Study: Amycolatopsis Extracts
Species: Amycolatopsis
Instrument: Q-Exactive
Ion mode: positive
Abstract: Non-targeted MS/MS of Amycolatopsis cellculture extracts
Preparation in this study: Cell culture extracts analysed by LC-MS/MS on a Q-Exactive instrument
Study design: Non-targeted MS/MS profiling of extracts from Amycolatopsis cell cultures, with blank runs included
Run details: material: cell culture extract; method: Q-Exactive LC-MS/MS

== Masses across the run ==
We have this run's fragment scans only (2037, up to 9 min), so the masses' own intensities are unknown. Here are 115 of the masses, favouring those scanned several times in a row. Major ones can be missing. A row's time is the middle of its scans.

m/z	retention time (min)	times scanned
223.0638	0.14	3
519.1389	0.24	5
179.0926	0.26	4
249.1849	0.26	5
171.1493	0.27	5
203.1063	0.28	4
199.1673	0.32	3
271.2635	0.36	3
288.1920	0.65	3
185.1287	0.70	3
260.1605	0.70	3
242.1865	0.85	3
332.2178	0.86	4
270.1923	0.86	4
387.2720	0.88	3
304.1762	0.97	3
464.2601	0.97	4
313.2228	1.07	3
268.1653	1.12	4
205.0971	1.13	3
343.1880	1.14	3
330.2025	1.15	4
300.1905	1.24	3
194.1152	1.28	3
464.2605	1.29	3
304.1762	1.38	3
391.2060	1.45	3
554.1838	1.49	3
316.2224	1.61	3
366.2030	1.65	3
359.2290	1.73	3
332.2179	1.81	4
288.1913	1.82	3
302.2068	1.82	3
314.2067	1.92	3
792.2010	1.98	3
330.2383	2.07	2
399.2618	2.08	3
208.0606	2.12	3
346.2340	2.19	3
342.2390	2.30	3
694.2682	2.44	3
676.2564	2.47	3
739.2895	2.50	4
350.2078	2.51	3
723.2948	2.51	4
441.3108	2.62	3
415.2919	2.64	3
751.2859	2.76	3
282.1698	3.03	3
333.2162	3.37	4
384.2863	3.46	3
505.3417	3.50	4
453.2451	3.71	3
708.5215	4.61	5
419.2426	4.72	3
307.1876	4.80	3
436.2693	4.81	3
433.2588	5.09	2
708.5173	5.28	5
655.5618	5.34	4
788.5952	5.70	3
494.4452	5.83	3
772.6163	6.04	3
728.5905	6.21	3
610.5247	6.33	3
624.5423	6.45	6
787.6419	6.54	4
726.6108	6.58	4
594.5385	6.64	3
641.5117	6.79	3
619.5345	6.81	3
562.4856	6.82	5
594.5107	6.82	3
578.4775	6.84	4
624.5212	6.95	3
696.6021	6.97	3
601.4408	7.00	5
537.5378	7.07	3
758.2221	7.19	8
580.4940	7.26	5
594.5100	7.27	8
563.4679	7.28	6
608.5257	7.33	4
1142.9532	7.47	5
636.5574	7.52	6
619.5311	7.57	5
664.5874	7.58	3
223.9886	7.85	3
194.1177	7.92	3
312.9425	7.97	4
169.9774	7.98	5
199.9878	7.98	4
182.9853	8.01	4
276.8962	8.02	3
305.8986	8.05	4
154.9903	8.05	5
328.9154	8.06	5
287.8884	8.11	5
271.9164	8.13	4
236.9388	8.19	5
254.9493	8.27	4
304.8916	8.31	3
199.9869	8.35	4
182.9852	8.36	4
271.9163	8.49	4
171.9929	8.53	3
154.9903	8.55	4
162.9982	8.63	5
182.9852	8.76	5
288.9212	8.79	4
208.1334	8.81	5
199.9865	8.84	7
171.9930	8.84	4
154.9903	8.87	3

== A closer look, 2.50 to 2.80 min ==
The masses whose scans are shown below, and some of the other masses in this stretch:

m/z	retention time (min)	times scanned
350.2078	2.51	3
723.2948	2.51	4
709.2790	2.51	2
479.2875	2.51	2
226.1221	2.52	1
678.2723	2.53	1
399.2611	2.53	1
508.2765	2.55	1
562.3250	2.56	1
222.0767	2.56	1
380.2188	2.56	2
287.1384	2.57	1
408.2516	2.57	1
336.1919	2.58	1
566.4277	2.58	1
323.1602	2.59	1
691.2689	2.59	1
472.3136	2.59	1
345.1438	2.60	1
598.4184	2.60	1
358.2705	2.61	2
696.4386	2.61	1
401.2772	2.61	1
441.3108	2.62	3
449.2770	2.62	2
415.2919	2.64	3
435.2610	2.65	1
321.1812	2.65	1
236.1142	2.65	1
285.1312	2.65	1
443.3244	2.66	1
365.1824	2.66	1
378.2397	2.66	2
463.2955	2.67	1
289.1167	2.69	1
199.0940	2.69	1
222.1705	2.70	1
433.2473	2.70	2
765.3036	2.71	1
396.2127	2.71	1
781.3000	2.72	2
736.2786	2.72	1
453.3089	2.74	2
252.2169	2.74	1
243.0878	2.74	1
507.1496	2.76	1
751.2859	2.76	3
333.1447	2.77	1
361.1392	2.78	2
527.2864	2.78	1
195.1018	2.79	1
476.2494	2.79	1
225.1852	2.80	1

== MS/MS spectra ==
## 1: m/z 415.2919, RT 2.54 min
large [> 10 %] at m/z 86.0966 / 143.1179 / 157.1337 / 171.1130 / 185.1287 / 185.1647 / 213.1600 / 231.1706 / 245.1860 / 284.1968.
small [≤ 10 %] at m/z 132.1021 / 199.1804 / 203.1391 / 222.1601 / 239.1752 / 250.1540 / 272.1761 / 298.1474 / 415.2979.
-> Ion C20H39N4O5+, likely [M+H]+ of C20H38N4O5; structure open. (p = 0.97).
Peak formulas, by exact mass: 284.1968 = C14H26N3O3+ | 245.1860 = C12H25N2O3+ | 239.1752 = C13H23N2O2+ | 231.1706 = C11H23N2O3+ | 222.1601 = C12H20N3O+ | 213.1600 = C11H21N2O2+ | 203.1391 = C9H19N2O3+ | 185.1647 = C10H21N2O+ | 185.1287 = C9H17N2O2+ | 171.1130 = C8H15N2O2+ | 157.1337 = C8H17N2O+ | 143.1179 = C7H15N2O+ | 132.1021 = C6H14NO2+ | 86.0966 = C5H12N+

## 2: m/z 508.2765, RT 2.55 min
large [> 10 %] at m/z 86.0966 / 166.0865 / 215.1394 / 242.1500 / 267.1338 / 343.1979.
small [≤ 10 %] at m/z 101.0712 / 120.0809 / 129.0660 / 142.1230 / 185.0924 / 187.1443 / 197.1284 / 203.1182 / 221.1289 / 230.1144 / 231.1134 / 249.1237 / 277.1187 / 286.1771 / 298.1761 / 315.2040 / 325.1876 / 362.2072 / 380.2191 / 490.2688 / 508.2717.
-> Ion C24H38N5O7+, likely [M+H]+ of C24H37N5O7; structure open. (p = 0.99).
Peak formulas, by exact mass: 508.2717 = precursor | 343.1979 = C15H27N4O5+ | 267.1338 = C13H19N2O4+ | 242.1500 = C11H20N3O3+ | 215.1394 = C10H19N2O3+ | 197.1284 = C10H17N2O2+ | 187.1443 = C9H19N2O2+ | 166.0865 = C9H12NO2+ | 120.0809 = C8H10N+ | 101.0712 = C4H9N2O+ | 86.0966 = C5H12N+

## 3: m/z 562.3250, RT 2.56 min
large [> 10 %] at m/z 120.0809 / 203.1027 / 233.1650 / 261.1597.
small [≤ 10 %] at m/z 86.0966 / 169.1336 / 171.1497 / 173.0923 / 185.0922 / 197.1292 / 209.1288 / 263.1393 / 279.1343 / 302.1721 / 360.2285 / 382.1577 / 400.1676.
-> Ion C28H44N5O7+, likely [M+H]+ of C28H43N5O7; structure open. (p = 0.99). Likely class: Polypeptides.
Peak formulas, by exact mass: 302.1721 = C13H24N3O5+ | 263.1393 = C14H19N2O3+ | 261.1597 = C15H21N2O2+ | 233.1650 = C14H21N2O+ | 203.1027 = C8H15N2O4+ | 120.0809 = C8H10N+ | 86.0966 = C5H12N+

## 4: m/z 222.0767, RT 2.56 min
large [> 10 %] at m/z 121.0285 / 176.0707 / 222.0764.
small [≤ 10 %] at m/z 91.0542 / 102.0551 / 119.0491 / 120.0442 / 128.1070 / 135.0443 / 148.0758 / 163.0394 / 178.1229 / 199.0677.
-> Ion C11H12NO4+, likely [M+H]+ of C11H11NO4; structure open. (p = 0.99). Likely class: Carboxylic acids and derivatives.
Peak formulas, by exact mass: 222.0764 = precursor | 176.0707 = C10H10NO2+ (CH2O2 lost) | 148.0758 = C9H10NO+ (C2H2O3 lost) | 121.0285 = C7H5O2+
Chance of each structure for C11H11NO4 [M+H]+: 0.39 Vulnibactin 2, CC1OC(c2ccccc2O)=NC1C(=O)O | 0.23 CC1(C(=O)O)COC(c2ccccc2O)=N1 | 0.38 something else

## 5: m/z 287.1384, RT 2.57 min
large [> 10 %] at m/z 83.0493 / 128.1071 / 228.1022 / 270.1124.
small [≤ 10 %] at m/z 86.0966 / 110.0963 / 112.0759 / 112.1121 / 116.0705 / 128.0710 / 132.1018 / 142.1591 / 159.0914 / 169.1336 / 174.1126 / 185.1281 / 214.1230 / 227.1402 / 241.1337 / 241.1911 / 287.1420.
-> Ion C16H19N2O3+, likely [M+H]+ of C16H18N2O3; structure open. (p = 0.98).
Peak formulas, by exact mass: 287.1420 = precursor | 270.1124 = C16H16NO3+ (NH3 lost) | 228.1022 = C14H14NO2+ (C2H5NO lost) | 132.1018 = C6H14NO2+ | 128.1071 = C7H14NO+ | 86.0966 = C5H12N+ | 83.0493 = C5H7O+

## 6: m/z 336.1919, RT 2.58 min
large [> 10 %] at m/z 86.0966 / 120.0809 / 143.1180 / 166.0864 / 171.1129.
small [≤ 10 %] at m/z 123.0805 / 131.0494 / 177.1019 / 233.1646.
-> Ion C17H26N3O4+, likely [M+H]+ of C17H25N3O4; structure open. (p = 1.00).
Peak formulas, by exact mass: 171.1129 = C8H15N2O2+ | 166.0864 = C9H12NO2+ | 143.1180 = C7H15N2O+ | 120.0809 = C8H10N+ | 86.0966 = C5H12N+
Chance of each structure for C17H25N3O4 [M+H]+: 0.20 Gly-Leu-Phe, CC(C)CC(NC(=O)CN)C(=O)NC(Cc1ccccc1)C(=O)O | 0.05 Leu-Gly-Phe, CC(C)CC(N)C(=O)NCC(=O)NC(Cc1ccccc1)C(=O)O | 0.04 Val-Ala-Phe, CC(NC(=O)C(N)C(C)C)C(=O)NC(Cc1ccccc1)C(=O)O | 0.71 something else

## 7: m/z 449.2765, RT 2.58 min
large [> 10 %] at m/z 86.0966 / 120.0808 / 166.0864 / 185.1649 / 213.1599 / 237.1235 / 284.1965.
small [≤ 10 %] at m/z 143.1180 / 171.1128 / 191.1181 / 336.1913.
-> Ion C23H37N4O5+, likely [M+H]+ of C23H36N4O5; structure open. (p = 0.97). Likely class: Polypeptides.
Peak formulas, by exact mass: 284.1965 = C14H26N3O3+ | 237.1235 = C12H17N2O3+ | 213.1599 = C11H21N2O2+ | 191.1181 = C11H15N2O+ | 185.1649 = C10H21N2O+ | 171.1128 = C8H15N2O2+ | 166.0864 = C9H12NO2+ | 143.1180 = C7H15N2O+ | 120.0808 = C8H10N+ | 86.0966 = C5H12N+

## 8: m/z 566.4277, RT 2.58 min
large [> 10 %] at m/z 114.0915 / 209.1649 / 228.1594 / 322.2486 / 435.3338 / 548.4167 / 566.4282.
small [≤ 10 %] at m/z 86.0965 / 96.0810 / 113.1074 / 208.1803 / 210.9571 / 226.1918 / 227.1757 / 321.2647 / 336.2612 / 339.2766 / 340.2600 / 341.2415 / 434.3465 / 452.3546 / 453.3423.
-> [M+H]+ of C30H55N5O5; best candidate, uncertain: O=C1CCCCCNC(=O)CCCCCNC(=O)CCCCCNC(=O)CCCCCNC(=O)CCCCCN1. (p = 0.58).
Peak formulas, by exact mass: 566.4282 = precursor | 548.4167 = C30H54N5O4+ (H2O lost) | 453.3423 = C24H45N4O4+ | 435.3338 = C24H43N4O3+ | 341.2415 = C16H31N5O3+• | 339.2766 = C18H35N4O2+ | 322.2486 = C18H32N3O2+ | 228.1594 = C12H22NO3+ | 227.1757 = C12H23N2O2+ | 226.1918 = C12H24N3O+ | 209.1649 = C12H21N2O+ | 208.1803 = C12H22N3+ | 114.0915 = C6H12NO+ | 113.1074 = C6H13N2+ | 96.0810 = C6H10N+
Chance of each structure for C30H55N5O5 [M+H]+: 0.58 O=C1CCCCCNC(=O)CCCCCNC(=O)CCCCCNC(=O)CCCCCNC(=O)CCCCCN1 | 0.42 something else

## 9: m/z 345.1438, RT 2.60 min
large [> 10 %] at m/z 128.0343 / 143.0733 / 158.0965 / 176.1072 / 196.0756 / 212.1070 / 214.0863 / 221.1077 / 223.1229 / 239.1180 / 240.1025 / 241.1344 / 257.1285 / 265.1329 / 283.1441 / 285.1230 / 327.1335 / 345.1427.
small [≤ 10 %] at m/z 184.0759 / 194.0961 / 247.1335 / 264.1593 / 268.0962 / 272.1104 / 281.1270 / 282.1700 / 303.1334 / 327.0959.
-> Mass differences fit H2O to 327.1335, C2H4O2 to 285.1230. Ranked ion formulas (unconfirmed): C18H21N2O5+, score 0.82. If right, neutral C18H20N2O5, [M+H]+. Under C18H21N2O5+: assigned ions: 327.1335 C18H19N2O4+, 303.1334 C16H19N2O4+, 285.1230 C16H17N2O3+, 283.1441 C17H19N2O2+, 268.0962 C16H14NO3+, 265.1329 C17H17N2O+, 257.1285 C15H17N2O2+, 247.1335 C15H19O3+, 241.1344 C15H17N2O+, 240.1025 C15H14NO2+, 239.1180 C15H15N2O+, 223.1229 C15H15N2+, 221.1077 C15H13N2+, 214.0863 C13H12NO2+, 212.1070 C14H14NO+, 196.0756 C13H10NO+, 194.0961 C14H12N+, 184.0759 C12H10NO+, 176.1072 C11H14NO+, 158.0965 C11H12N+, 128.0343 C5H6NO3+. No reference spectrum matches.

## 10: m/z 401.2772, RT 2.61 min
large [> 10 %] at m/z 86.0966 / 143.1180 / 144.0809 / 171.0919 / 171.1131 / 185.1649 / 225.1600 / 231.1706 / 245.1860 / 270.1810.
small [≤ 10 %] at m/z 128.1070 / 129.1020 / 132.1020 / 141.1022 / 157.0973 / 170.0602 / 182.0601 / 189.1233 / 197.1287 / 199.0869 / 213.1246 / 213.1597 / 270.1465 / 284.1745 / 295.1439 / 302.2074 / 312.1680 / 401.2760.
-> Ion C19H37N4O5+, likely [M+H]+ of C19H36N4O5; structure open. (p = 0.93). Likely class: Polypeptides.
Peak formulas, by exact mass: 401.2760 = precursor | 270.1810 = C13H24N3O3+ | 245.1860 = C12H25N2O3+ | 231.1706 = C11H23N2O3+ | 225.1600 = C12H21N2O2+ | 213.1597 = C11H21N2O2+ | 185.1649 = C10H21N2O+ | 182.0601 = C12H8NO+ | 171.1131 = C8H15N2O2+ | 171.0919 = C11H11N2+ | 157.0973 = C7H13N2O2+ | 144.0809 = C10H10N+ | 143.1180 = C7H15N2O+ | 132.1020 = C6H14NO2+ | 128.1070 = C7H14NO+ | 86.0966 = C5H12N+

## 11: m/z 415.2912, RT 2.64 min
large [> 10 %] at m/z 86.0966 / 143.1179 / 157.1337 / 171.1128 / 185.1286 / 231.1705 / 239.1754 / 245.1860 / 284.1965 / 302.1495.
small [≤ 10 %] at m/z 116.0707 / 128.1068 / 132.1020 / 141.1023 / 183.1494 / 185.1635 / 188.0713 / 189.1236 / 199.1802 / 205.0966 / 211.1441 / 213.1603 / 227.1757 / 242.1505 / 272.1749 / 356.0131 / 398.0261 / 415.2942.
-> Ion C20H39N4O5+, likely [M+H]+ of C20H38N4O5; structure open. (p = 0.96).
Peak formulas, by exact mass: 415.2942 = precursor | 284.1965 = C14H26N3O3+ | 245.1860 = C12H25N2O3+ | 239.1754 = C13H23N2O2+ | 231.1705 = C11H23N2O3+ | 211.1441 = C11H19N2O2+ | 205.0966 = C11H13N2O2+ | 199.1802 = C11H23N2O+ | 188.0713 = C11H10NO2+ | 185.1286 = C9H17N2O2+ | 183.1494 = C10H19N2O+ | 171.1128 = C8H15N2O2+ | 157.1337 = C8H17N2O+ | 143.1179 = C7H15N2O+ | 132.1020 = C6H14NO2+ | 86.0966 = C5H12N+

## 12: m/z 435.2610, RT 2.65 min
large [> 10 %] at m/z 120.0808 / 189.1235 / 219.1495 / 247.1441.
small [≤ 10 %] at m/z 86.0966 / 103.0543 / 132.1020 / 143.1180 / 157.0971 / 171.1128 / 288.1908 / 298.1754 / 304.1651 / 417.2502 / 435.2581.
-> Ion C22H35N4O5+, likely [M+H]+ of C22H34N4O5; structure open. This scan alone may not settle the call. (p = 0.81).
Peak formulas, by exact mass: 435.2581 = precursor | 304.1651 = C16H22N3O3+ | 247.1441 = C14H19N2O2+ | 219.1495 = C13H19N2O+ | 189.1235 = C8H17N2O3+ | 143.1180 = C7H15N2O+ | 132.1020 = C6H14NO2+ | 120.0808 = C8H10N+ | 86.0966 = C5H12N+

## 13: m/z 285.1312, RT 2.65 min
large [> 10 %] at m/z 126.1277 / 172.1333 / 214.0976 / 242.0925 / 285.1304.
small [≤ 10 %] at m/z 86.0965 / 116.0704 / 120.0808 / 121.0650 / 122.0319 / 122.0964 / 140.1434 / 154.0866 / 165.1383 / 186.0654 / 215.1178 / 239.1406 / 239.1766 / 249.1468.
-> Small ions: 154.0866 C8H12NO2+, 126.1277 C8H16N+, 121.0650 C8H9O+, 86.0965 C5H12N+. Formula: undetermined. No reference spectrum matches.

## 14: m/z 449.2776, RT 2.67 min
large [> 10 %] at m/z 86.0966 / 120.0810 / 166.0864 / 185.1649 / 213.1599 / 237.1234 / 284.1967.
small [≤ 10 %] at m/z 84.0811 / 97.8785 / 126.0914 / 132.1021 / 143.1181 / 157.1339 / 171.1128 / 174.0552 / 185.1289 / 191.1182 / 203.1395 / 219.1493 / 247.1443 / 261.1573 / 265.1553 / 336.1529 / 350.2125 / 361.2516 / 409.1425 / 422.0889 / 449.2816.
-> Ion C23H37N4O5+, likely [M+H]+ of C23H36N4O5; structure open. (p = 0.99). Likely class: Polypeptides.
Peak formulas, by exact mass: 284.1967 = C14H26N3O3+ | 237.1234 = C12H17N2O3+ | 219.1493 = C13H19N2O+ | 213.1599 = C11H21N2O2+ | 191.1182 = C11H15N2O+ | 185.1649 = C10H21N2O+ | 185.1289 = C9H17N2O2+ | 171.1128 = C8H15N2O2+ | 166.0864 = C9H12NO2+ | 157.1339 = C8H17N2O+ | 126.0914 = C7H12NO+ | 120.0810 = C8H10N+ | 86.0966 = C5H12N+ | 84.0811 = C5H10N+

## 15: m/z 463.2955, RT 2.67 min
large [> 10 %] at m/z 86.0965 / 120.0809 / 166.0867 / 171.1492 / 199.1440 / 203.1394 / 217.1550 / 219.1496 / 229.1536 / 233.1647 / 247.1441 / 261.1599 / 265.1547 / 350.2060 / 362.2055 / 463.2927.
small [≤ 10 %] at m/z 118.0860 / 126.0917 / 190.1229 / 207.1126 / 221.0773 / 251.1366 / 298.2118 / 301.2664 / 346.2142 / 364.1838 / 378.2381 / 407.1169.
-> Ion formula probably C29H39N2O3+. (p = 0.60).
Peak formulas, by exact mass: 463.2927 = precursor | 265.1547 = C14H21N2O3+ | 261.1599 = C15H21N2O2+ | 247.1441 = C14H19N2O2+ | 233.1647 = C14H21N2O+ | 219.1496 = C13H19N2O+ | 217.1550 = C10H21N2O3+ | 207.1126 = C11H15N2O2+ | 203.1394 = C9H19N2O3+ | 199.1440 = C10H19N2O2+ | 171.1492 = C9H19N2O+ | 166.0867 = C9H12NO2+ | 120.0809 = C8H10N+ | 86.0965 = C5H12N+

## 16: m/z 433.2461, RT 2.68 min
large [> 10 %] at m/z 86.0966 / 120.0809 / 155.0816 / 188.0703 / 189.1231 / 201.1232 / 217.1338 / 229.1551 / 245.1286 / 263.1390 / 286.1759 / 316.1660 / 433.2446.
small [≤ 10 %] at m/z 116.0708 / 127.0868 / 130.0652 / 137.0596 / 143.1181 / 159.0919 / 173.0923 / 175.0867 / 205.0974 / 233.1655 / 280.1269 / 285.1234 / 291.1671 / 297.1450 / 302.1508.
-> Ion C22H33N4O5+, likely [M+H]+ of C22H32N4O5; structure open. (p = 0.96).
Peak formulas, by exact mass: 433.2446 = precursor | 316.1660 = C17H22N3O3+ | 302.1508 = C16H20N3O3+ | 297.1450 = C14H21N2O5+ | 286.1759 = C13H24N3O4+ | 285.1234 = C16H17N2O3+ | 263.1390 = C14H19N2O3+ | 245.1286 = C14H17N2O2+ | 233.1655 = C14H21N2O+ | 229.1551 = C11H21N2O3+ | 217.1338 = C13H17N2O+ | 205.0974 = C11H13N2O2+ | 201.1232 = C9H17N2O3+ | 189.1231 = C8H17N2O3+ | 188.0703 = C11H10NO2+ | 175.0867 = C10H11N2O+ | 173.0923 = C7H13N2O3+ | 159.0919 = C10H11N2+ | 155.0816 = C7H11N2O2+ | 143.1181 = C7H15N2O+ | 137.0596 = C8H9O2+ | 130.0652 = C9H8N+ | 127.0868 = C6H11N2O+ | 120.0809 = C8H10N+ | 116.0708 = C5H10NO2+ | 86.0966 = C5H12N+
Chance of each structure for C22H32N4O5 [M+H]+: 0.09 CCC(C)C(NC(=O)CNC(=O)C1CCCN1C(=O)C(N)Cc1ccccc1)C(=O)O (in silico) | 0.05 CC(C)CC(NC(=O)CNC(=O)C1CCCN1C(=O)C(N)Cc1ccccc1)C(=O)O (in silico) | 0.86 something else

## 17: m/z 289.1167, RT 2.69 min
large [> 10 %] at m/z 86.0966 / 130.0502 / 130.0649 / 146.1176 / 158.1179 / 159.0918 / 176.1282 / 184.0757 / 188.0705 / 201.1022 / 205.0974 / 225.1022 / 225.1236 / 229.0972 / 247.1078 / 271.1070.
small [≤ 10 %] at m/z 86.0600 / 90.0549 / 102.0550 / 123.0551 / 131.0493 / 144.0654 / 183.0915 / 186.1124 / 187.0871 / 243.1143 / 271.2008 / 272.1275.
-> Mass differences fit H2O to 271.1070. Small ions: 159.0918 C10H11N2+, 158.1179 C8H16NO2+, 146.1176 C7H16NO2+, 130.0649 C9H8N+, 130.0502 C5H8NO3+, 102.0550 C4H8NO2+, 90.0549 C3H8NO2+, 86.0966 C5H12N+, 86.0600 C4H8NO+. Often a marker: 159.0918 (tryptophan immonium); isomers are possible. Formula: undetermined. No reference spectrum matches.

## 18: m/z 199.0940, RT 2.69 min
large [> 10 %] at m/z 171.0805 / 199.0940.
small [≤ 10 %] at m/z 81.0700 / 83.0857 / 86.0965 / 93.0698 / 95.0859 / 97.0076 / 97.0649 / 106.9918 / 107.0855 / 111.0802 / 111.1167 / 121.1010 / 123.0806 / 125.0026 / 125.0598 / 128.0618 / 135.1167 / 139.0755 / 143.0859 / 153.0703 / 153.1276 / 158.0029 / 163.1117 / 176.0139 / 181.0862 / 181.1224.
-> Small ions: 83.0857 C6H11+. Formula: undetermined. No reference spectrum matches.

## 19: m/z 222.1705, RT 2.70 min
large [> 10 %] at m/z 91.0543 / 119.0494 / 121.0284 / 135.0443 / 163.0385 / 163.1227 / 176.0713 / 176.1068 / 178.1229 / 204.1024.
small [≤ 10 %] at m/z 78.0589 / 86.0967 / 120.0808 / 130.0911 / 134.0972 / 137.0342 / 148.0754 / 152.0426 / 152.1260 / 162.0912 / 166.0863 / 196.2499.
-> Small ions: 163.1227 C10H15N2+, 86.0967 C5H12N+. Formula: undetermined. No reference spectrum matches.

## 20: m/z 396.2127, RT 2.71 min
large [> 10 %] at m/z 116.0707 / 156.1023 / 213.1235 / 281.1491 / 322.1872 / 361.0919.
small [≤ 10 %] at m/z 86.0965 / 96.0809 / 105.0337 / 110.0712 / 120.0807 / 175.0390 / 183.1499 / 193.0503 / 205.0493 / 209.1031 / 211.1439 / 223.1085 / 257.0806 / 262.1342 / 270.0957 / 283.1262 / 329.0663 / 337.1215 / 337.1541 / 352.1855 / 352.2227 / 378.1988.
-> Ion C19H30N3O6+, likely [M+H]+ of C19H29N3O6; structure open. (p = 0.81).
Peak formulas, by exact mass: 281.1491 = C14H21N2O4+ | 213.1235 = C10H17N2O3+ | 211.1439 = C11H19N2O2+ | 156.1023 = C8H14NO2+ | 116.0707 = C5H10NO2+ | 110.0712 = C5H8N3+ | 86.0965 = C5H12N+

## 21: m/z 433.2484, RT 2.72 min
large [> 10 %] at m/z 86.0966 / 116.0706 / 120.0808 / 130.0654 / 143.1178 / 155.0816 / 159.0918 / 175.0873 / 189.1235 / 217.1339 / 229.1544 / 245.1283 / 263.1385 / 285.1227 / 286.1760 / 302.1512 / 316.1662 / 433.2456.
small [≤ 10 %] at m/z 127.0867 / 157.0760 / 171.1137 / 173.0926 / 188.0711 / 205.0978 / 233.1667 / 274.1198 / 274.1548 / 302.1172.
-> Small ions: 173.0926 C7H13N2O3+, 159.0918 C10H11N2+, 155.0816 C7H11N2O2+, 143.1178 C7H15N2O+, 130.0654 C9H8N+, 127.0867 C6H11N2O+, 120.0808 C8H10N+, 116.0706 C5H10NO2+, 86.0966 C5H12N+. Often a marker: 120.0808 (phenylalanine immonium), 86.0966 (leucine or isoleucine immonium); isomers are possible. Formula: undetermined. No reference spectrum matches.

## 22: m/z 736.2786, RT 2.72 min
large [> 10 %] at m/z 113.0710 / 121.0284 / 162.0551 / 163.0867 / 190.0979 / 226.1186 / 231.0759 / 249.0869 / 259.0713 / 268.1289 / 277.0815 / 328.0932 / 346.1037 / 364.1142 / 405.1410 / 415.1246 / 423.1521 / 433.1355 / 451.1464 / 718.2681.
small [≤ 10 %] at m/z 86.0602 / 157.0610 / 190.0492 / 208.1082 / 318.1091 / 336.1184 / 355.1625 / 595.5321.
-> Mass differences fit H2O to 718.2681. Small ions: 157.0610 C6H9N2O3+, 113.0710 C5H9N2O+. Formula: undetermined. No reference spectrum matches.

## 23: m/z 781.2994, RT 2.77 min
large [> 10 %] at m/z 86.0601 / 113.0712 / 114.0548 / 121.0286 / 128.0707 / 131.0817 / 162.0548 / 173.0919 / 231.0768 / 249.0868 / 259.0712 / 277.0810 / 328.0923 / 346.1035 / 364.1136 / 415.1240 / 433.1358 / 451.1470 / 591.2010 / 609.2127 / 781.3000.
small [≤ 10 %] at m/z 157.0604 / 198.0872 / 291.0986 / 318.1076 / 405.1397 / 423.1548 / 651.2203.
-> Ion C32H45N8O15+, likely [M+H]+ of C32H44N8O15; structure open. (p = 0.99). Likely class: Carboxylic acids and derivatives.
Peak formulas, by exact mass: 781.3000 = precursor | 651.2203 = C22H35N8O15+ | 328.0923 = C16H14N3O5+ | 259.0712 = C13H11N2O4+ | 249.0868 = C12H13N2O4+ | 231.0768 = C12H11N2O3+ | 198.0872 = C8H12N3O3+ | 173.0919 = C7H13N2O3+ | 162.0548 = C9H8NO2+ | 157.0604 = C6H9N2O3+ | 131.0817 = C5H11N2O2+ | 128.0707 = C6H10NO2+ | 121.0286 = C7H5O2+ | 114.0548 = C5H8NO2+ | 113.0712 = C5H9N2O+ | 86.0601 = C4H8NO+

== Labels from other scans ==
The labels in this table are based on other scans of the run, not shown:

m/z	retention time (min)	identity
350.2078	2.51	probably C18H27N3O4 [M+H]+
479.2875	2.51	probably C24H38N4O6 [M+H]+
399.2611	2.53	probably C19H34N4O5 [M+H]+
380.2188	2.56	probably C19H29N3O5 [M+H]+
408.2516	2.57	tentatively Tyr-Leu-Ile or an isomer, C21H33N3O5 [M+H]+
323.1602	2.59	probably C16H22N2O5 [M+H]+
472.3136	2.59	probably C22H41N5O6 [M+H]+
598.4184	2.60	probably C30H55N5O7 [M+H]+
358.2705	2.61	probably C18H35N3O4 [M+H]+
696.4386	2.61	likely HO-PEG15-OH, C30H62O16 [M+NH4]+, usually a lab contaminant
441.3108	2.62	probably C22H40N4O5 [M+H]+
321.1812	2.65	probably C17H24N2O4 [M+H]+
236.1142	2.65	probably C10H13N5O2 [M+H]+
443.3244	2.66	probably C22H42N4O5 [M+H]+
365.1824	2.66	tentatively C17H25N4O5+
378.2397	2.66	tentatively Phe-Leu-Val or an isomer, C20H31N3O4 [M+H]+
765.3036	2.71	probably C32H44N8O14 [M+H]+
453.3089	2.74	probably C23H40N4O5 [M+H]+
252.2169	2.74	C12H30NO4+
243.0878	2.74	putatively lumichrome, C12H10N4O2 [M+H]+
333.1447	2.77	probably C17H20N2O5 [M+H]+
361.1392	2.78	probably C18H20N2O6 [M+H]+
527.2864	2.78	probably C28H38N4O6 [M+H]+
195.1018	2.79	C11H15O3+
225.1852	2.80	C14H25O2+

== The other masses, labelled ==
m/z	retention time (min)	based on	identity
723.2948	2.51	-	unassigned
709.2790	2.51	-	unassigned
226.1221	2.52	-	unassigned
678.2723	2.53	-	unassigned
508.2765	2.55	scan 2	probably C24H37N5O7 [M+H]+
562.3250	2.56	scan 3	probably C28H43N5O7 [M+H]+
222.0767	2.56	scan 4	probably C11H11NO4 [M+H]+
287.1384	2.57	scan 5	probably C16H18N2O3 [M+H]+
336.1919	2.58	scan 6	probably C17H25N3O4 [M+H]+
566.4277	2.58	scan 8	tentatively O=C1CCCCCNC(=O)CCCCCNC(=O)CCCCCNC(=O)CCCCCNC(=O)CCCCCN1, C30H55N5O5 [M+H]+, usually a lab contaminant
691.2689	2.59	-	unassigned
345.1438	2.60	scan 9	unassigned
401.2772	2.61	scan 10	probably C19H36N4O5 [M+H]+
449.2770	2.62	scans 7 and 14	probably C23H36N4O5 [M+H]+
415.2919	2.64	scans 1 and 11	probably C20H38N4O5 [M+H]+
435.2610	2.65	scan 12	probably C22H34N4O5 [M+H]+
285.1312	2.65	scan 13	unassigned
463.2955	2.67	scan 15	tentatively C29H39N2O3+
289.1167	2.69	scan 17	unassigned
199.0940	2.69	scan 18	unassigned
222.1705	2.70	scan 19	unassigned
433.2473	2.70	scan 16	probably C22H32N4O5 [M+H]+
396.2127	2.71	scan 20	probably C19H29N3O6 [M+H]+
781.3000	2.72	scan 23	probably C32H44N8O15 [M+H]+
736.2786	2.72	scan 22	unassigned
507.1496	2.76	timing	probably [2M+Na]+ of the molecule that gives 243.0878 (putatively lumichrome)
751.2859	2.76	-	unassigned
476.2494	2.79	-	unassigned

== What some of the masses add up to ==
- At 2.74 min, 2 masses probably come from one molecule, putatively lumichrome (C12H10N4O2): 243.0878 [M+H]+ and 507.1496 [2M+Na]+.